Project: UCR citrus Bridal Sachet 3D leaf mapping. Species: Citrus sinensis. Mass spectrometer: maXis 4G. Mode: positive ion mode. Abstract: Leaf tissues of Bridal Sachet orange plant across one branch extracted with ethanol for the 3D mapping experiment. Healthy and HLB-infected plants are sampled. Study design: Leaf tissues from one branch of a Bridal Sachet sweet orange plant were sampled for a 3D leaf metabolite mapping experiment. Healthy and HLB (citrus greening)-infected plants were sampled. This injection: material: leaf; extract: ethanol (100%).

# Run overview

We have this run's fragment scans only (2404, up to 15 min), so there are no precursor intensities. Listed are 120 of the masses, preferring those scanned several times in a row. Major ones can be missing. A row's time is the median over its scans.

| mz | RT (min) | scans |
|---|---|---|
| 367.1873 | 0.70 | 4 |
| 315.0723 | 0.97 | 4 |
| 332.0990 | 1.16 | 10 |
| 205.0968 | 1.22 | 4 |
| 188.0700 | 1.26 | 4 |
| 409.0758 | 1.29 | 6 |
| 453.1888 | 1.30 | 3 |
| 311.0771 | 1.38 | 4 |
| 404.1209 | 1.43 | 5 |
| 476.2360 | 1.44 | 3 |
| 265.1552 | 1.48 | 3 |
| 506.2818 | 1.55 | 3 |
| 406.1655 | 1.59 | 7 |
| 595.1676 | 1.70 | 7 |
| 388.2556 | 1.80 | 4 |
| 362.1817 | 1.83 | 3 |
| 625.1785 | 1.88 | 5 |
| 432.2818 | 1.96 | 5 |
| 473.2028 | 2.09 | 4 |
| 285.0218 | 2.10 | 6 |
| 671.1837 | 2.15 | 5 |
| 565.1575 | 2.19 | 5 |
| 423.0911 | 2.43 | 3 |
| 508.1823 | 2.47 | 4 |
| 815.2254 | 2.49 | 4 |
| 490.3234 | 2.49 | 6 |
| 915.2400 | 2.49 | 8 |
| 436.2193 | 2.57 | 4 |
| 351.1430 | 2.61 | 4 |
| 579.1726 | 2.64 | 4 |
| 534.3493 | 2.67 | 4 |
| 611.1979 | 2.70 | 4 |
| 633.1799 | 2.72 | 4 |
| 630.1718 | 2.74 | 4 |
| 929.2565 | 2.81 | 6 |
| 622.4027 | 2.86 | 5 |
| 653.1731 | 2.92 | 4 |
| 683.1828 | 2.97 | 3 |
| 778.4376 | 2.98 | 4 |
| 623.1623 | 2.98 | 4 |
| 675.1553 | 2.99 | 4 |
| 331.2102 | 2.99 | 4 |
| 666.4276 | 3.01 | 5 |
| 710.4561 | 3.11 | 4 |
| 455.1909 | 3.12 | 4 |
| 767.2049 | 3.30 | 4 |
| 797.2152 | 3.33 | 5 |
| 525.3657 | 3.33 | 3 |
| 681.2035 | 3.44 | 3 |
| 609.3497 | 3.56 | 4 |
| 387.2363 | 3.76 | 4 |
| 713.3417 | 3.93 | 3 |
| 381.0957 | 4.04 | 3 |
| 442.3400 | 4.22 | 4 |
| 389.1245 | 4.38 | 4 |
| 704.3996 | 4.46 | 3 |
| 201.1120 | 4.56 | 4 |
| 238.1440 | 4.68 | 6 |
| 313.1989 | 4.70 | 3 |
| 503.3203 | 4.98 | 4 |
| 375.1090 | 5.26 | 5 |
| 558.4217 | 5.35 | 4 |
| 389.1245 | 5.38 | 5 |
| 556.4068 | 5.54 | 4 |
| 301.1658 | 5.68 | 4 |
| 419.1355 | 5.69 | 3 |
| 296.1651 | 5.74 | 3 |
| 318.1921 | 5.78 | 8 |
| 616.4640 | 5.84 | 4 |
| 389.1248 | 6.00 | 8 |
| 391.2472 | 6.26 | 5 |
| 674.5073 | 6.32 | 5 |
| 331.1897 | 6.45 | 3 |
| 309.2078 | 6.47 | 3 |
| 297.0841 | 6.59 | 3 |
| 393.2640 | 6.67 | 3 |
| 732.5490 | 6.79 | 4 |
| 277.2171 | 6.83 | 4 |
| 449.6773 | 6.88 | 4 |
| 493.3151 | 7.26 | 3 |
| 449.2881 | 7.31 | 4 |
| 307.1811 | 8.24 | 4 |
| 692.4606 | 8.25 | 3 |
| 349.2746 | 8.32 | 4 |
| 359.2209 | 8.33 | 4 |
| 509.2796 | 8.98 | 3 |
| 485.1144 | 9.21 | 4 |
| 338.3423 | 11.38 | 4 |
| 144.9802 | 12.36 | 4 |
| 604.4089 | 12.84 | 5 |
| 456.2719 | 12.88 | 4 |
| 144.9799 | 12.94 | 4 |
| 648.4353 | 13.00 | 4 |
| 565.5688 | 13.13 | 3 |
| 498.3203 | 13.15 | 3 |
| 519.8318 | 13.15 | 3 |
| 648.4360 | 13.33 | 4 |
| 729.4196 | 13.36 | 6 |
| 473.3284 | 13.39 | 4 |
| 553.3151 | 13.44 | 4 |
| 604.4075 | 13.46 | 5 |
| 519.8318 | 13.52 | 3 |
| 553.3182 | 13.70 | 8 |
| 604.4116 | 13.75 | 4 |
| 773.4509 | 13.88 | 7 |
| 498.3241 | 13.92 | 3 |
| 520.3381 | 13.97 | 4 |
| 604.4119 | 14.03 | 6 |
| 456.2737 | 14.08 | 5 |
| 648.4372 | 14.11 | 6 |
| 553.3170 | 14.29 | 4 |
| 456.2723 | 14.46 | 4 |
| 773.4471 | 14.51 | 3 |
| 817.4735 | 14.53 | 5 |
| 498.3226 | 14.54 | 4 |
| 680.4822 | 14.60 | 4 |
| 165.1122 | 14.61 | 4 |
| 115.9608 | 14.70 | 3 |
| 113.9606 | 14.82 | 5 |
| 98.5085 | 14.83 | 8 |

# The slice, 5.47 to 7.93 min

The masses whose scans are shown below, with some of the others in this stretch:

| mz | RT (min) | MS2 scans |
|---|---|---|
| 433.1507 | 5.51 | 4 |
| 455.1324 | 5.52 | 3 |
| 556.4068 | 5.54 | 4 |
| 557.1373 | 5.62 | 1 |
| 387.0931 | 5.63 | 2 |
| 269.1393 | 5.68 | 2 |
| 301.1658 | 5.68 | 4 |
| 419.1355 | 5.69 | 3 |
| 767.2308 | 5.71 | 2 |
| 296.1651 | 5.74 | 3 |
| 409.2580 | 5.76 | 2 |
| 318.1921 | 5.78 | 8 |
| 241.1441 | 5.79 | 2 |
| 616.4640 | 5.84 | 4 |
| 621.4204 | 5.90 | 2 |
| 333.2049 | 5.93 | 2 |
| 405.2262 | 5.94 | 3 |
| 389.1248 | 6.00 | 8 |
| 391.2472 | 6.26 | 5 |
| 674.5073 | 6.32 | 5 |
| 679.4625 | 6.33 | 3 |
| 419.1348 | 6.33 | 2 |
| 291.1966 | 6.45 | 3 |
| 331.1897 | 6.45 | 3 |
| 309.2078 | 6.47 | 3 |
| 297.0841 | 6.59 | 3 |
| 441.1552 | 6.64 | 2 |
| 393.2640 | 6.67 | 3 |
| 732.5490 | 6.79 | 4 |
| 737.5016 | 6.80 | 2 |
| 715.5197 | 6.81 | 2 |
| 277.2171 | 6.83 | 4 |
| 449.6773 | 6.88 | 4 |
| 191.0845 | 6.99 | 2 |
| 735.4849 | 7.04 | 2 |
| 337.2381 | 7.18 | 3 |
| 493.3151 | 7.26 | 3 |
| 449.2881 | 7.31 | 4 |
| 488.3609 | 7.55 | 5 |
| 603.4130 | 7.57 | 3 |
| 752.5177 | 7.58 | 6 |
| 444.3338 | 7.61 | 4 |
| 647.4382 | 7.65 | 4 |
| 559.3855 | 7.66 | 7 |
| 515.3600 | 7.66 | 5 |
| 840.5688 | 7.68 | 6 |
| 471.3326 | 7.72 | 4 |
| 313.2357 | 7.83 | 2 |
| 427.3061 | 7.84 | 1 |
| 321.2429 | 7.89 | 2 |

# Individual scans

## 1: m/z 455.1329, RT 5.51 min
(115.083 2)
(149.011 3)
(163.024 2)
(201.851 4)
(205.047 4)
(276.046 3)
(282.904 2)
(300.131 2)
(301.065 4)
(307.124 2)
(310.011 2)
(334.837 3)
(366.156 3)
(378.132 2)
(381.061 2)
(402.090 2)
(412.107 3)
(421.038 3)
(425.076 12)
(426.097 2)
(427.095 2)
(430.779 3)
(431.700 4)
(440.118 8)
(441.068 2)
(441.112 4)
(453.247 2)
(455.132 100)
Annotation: Tentative composition C22H24NaO9+. A better scan would help confirm this.

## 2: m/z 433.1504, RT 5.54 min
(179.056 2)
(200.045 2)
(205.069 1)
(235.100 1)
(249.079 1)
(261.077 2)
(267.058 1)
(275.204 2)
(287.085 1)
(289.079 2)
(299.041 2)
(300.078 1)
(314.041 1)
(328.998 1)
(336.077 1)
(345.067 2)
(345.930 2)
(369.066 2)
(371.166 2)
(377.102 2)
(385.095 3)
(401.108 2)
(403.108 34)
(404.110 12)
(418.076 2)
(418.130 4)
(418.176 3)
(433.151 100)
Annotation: Likely formula C22H24O9 ([M+H]+, ion C22H25O9+).

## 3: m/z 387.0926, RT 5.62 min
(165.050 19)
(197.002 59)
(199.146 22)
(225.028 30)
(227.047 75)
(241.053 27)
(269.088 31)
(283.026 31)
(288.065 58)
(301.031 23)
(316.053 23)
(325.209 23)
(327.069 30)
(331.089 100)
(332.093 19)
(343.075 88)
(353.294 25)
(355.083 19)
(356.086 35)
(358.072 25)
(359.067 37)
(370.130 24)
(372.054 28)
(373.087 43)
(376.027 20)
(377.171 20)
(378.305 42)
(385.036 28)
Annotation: Neutral losses: C2H4O2 to 327.069.

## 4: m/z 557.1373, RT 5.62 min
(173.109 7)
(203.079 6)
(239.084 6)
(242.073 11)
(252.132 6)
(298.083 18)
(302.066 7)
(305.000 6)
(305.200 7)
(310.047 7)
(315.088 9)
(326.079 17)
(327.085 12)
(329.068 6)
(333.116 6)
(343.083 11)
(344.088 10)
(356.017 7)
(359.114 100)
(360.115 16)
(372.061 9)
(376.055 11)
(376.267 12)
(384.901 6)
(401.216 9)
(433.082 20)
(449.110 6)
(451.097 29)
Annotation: Tentative composition C26H30KO11+. A better scan would help confirm this.

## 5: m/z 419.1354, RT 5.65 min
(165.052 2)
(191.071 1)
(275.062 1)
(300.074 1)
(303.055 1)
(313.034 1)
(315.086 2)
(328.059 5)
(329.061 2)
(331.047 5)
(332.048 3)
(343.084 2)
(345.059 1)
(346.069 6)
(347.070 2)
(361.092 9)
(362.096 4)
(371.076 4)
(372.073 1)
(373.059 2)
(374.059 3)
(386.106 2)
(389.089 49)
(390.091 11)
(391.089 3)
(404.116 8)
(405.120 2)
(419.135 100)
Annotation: Composition C21H23O9+; not identified further.

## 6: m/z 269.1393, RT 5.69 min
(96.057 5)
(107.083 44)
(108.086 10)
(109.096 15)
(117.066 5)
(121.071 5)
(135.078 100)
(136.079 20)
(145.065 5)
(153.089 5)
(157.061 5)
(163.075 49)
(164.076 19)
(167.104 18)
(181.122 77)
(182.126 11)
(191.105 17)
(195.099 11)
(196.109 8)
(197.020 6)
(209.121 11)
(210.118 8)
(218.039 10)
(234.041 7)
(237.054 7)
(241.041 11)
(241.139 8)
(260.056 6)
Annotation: Composition C14H21O5+; not identified further. A better scan would help confirm this. Much of the strong signal is not assigned to this ion.

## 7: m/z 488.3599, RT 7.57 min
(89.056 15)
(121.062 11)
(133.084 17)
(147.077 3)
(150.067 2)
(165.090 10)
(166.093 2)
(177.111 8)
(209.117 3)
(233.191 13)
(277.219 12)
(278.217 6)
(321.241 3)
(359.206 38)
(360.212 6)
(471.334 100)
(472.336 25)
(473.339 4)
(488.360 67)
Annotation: Neutral losses: NH3 to 471.334. Likely CC(C)(C)CC(C)(C)c1ccc(OCCOCCOCCOCCOCCOCCO)cc1 (C26H46O7, [M+NH4]+). Class: Benzene and substituted derivatives.
Ranked candidates for C26H46O7 [M+NH4]+:
  0.76 CC(C)(C)CC(C)(C)c1ccc(OCCOCCOCCOCCOCCOCCO)cc1
  0.24 other

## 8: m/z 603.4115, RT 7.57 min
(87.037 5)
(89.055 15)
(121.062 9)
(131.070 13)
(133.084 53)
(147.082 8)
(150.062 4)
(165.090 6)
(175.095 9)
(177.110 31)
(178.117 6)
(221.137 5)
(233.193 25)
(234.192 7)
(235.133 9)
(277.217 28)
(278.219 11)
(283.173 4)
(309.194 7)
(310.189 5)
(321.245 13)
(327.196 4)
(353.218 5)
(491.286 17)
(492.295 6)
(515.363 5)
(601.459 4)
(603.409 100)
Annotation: Composition C32H59O10+; not identified further. A better scan would help confirm this.

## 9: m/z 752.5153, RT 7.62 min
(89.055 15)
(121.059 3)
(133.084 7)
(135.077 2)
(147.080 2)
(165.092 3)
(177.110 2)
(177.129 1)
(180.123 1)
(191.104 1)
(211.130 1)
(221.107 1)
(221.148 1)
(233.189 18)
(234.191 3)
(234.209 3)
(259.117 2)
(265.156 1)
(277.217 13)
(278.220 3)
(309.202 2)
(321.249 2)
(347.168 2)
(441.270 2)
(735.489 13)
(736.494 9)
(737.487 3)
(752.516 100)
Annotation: Neutral losses: NH3 to 735.489. Tentative composition C38H74NO13+.
Ranked candidates for C38H70O13 [M+NH4]+:
  0.14 CCCCCCCCc1ccc(OCCOCCOCCOCCOCCOCCOCCOCCOCCOCCOCCOCCO)cc1
  0.07 CC(C)(C)CC(C)(C)c1ccc(OCCOCCOCCOCCOCCOCCOCCOCCOCCOCCOCCOCCO)cc1
  0.05 CC(C)(C)c1ccc(OCCOCCOCCOCCOCCOCCOCCOCCOCCOCCOCCOCCO)c(C(C)(C)C)c1
  0.74 other

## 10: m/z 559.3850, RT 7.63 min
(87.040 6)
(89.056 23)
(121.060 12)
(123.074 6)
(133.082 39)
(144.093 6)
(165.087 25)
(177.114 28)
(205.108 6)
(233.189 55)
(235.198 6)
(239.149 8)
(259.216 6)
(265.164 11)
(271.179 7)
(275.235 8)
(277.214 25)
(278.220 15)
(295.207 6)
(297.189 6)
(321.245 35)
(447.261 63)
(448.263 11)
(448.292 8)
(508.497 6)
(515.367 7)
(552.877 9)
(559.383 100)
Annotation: Tentative composition C30H55O9+.

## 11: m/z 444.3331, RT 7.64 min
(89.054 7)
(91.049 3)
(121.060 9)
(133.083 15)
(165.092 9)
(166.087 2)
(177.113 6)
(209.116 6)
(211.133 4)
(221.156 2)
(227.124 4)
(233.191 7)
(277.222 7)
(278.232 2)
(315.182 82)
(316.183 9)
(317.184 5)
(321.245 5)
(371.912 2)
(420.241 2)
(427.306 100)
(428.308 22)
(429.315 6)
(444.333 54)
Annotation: Neutral losses: NH3 to 427.306. Likely CC(C)(C)CC(C)(C)c1ccc(OCCOCCOCCOCCOCCO)cc1 (C24H42O6, [M+NH4]+). Class: Benzene and substituted derivatives.
Ranked candidates for C24H42O6 [M+NH4]+:
  0.74 CC(C)(C)CC(C)(C)c1ccc(OCCOCCOCCOCCOCCO)cc1
  0.05 CCCCCC(C)(C)c1ccc(OCCOCCOCCOCCOCCO)cc1
  0.21 other

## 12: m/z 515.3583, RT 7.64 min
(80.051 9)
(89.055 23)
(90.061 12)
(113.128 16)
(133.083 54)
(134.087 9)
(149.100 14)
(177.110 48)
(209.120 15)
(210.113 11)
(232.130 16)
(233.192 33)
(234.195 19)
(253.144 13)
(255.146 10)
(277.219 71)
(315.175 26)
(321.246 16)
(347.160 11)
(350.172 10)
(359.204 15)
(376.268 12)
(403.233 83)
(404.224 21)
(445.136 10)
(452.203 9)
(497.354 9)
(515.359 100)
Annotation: Tentative composition C28H51O8+. A better scan would help confirm this.

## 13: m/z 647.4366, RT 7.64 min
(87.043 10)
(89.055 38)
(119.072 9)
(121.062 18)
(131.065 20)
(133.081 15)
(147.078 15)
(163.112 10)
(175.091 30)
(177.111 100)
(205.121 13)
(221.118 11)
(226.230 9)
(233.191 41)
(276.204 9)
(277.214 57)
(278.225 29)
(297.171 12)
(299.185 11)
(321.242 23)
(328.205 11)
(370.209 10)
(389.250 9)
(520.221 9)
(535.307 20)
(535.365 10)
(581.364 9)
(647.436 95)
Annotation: Tentative composition C34H63O11+.
Ranked candidates for C34H62O11 [M+H]+:
  0.21 CC(C)(C)c1ccc(OCCOCCOCCOCCOCCOCCOCCOCCOCCOCCO)c(C(C)(C)C)c1
  0.15 Oxtoxynol-10, CC(C)(C)CC(C)(C)c1ccc(OCCOCCOCCOCCOCCOCCOCCOCCOCCOCCO)cc1
  0.06 CCCCCCCCc1ccc(C(O)COCCOCCOCCOCCOCCOCCOCCOCCOCCO)cc1
  0.04 CCCCCCCCc1ccc(OCCOCCOCCOCCOCCOCCOCCOCCOCCOCCO)cc1
  0.54 other

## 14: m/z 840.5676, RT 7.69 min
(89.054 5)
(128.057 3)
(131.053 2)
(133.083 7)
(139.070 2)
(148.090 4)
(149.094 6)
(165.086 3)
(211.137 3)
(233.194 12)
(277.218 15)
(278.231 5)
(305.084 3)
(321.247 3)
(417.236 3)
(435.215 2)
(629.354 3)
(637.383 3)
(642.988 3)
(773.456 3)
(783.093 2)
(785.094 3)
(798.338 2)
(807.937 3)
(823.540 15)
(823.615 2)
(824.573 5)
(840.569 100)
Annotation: Neutral losses: NH3 to 823.540. Composition C42H82NO15+; not identified further. A better scan would help confirm this.

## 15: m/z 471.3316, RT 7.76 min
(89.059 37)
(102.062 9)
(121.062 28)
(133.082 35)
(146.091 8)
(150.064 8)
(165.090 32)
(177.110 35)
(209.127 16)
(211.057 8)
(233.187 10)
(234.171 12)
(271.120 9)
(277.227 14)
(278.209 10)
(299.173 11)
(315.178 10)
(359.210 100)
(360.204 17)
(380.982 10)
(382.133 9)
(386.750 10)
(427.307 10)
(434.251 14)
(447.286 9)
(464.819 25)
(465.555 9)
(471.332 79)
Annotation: Tentative composition C26H47O7+. Much of the strong signal is not assigned to this ion.

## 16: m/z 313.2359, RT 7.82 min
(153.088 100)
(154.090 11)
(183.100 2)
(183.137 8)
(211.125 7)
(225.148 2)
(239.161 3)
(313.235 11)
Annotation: Tentatively Luperox 101, CC(C)(C)OOC(C)(C)CCC(C)(C)OOC(C)(C)C (C16H34O4, [M+Na]+). Another ion of the same compound would help confirm this.

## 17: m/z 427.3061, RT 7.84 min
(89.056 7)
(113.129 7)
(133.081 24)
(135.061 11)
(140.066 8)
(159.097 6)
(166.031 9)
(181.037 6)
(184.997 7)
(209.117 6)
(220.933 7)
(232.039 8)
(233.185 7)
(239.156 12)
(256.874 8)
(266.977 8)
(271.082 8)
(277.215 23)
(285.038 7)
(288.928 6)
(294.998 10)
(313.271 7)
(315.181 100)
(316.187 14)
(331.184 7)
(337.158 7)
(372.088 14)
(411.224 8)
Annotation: Tentatively CC(C)(C)CC(C)(C)c1ccc(OCCOCCOCCOCCOCCO)cc1 (C24H42O6, [M+H]+). Class: Benzene and substituted derivatives. A better scan would help confirm this.
Ranked candidates for C24H42O6 [M+H]+:
  0.68 CC(C)(C)CC(C)(C)c1ccc(OCCOCCOCCOCCOCCO)cc1
  0.32 other

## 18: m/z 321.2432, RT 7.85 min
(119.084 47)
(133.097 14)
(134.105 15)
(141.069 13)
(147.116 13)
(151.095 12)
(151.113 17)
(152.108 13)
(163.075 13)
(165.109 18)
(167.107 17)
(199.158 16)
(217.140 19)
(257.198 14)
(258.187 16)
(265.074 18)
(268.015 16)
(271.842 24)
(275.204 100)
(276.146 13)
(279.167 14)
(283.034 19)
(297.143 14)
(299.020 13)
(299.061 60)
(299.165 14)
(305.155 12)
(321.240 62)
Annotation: Composition C20H33O3+; not identified further. A better scan would help confirm this. Much of the strong signal is not assigned to this ion.

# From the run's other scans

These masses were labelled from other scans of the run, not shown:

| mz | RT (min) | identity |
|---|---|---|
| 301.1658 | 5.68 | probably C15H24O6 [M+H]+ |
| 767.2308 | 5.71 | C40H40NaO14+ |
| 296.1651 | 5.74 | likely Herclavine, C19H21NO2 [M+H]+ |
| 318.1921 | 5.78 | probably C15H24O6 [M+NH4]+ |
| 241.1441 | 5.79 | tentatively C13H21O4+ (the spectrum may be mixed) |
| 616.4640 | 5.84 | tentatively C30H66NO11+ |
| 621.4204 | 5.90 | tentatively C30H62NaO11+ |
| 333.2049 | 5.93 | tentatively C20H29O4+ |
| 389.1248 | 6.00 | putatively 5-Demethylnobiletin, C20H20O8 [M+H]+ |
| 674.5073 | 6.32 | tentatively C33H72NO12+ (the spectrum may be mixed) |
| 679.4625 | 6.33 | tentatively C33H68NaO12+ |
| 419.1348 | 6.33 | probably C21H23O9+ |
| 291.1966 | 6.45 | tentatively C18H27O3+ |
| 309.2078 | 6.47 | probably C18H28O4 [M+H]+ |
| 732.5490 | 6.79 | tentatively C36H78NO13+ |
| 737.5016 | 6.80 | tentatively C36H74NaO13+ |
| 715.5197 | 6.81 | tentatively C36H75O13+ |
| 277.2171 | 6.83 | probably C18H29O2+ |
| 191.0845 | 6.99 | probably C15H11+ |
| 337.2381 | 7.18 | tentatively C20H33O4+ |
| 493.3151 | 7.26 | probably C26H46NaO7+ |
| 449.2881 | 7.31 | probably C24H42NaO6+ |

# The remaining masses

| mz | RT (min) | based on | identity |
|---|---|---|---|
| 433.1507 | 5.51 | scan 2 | probably C22H24O9 [M+H]+ |
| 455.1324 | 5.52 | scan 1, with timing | probably [M+Na]+ of the molecule that gives 433.1507 (C22H24O9) |
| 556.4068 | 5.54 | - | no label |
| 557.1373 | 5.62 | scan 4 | tentatively C26H30KO11+ |
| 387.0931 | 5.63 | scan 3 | no label |
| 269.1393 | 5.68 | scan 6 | probably C14H21O5+ (the spectrum may be mixed) |
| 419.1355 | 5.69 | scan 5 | probably C21H23O9+ |
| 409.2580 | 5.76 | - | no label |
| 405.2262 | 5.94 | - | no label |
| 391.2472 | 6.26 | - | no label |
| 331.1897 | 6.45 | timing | probably [M+Na]+ of the molecule that gives 309.2078 (C18H28O4) |
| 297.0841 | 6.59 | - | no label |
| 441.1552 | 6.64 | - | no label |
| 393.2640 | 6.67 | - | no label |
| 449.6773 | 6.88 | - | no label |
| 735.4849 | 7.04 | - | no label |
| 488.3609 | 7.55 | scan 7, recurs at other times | likely CC(C)(C)CC(C)(C)c1ccc(OCCOCCOCCOCCOCCOCCO)cc1, C26H46O7 [M+NH4]+, usually a lab contaminant (perhaps background, or a peak's tail) |
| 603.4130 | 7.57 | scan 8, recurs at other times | probably C32H59O10+ (perhaps background, or a peak's tail) |
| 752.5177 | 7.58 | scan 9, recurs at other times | tentatively C38H74NO13+ (perhaps background, or a peak's tail) |
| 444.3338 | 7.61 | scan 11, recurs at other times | likely CC(C)(C)CC(C)(C)c1ccc(OCCOCCOCCOCCOCCO)cc1, C24H42O6 [M+NH4]+, usually a lab contaminant (perhaps background, or a peak's tail) |
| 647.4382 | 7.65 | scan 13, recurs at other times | tentatively C34H63O11+ (perhaps background, or a peak's tail) |
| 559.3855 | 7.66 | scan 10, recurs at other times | tentatively C30H55O9+ (perhaps background, or a peak's tail) |
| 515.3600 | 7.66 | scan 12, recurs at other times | tentatively C28H51O8+ (perhaps background, or a peak's tail) |
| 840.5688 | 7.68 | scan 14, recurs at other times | probably C42H82NO15+ (perhaps background, or a peak's tail) |
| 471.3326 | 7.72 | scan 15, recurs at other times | tentatively C26H47O7+ (the spectrum may be mixed) (perhaps background, or a peak's tail) |
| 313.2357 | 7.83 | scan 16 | tentatively Luperox 101, C16H34O4 [M+Na]+, usually a lab contaminant |
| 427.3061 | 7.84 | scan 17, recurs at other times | tentatively CC(C)(C)CC(C)(C)c1ccc(OCCOCCOCCOCCOCCO)cc1, C24H42O6 [M+H]+, usually a lab contaminant (perhaps background, or a peak's tail) |
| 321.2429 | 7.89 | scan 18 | probably C20H33O3+ (the spectrum may be mixed) |

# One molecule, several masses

- At 5.51 min, 2 masses probably come from one molecule, C22H24O9: 433.1507 [M+H]+ and 455.1324 [M+Na]+.
- At 6.47 min, 2 masses probably come from one molecule, C18H28O4: 309.2078 [M+H]+ and 331.1897 [M+Na]+.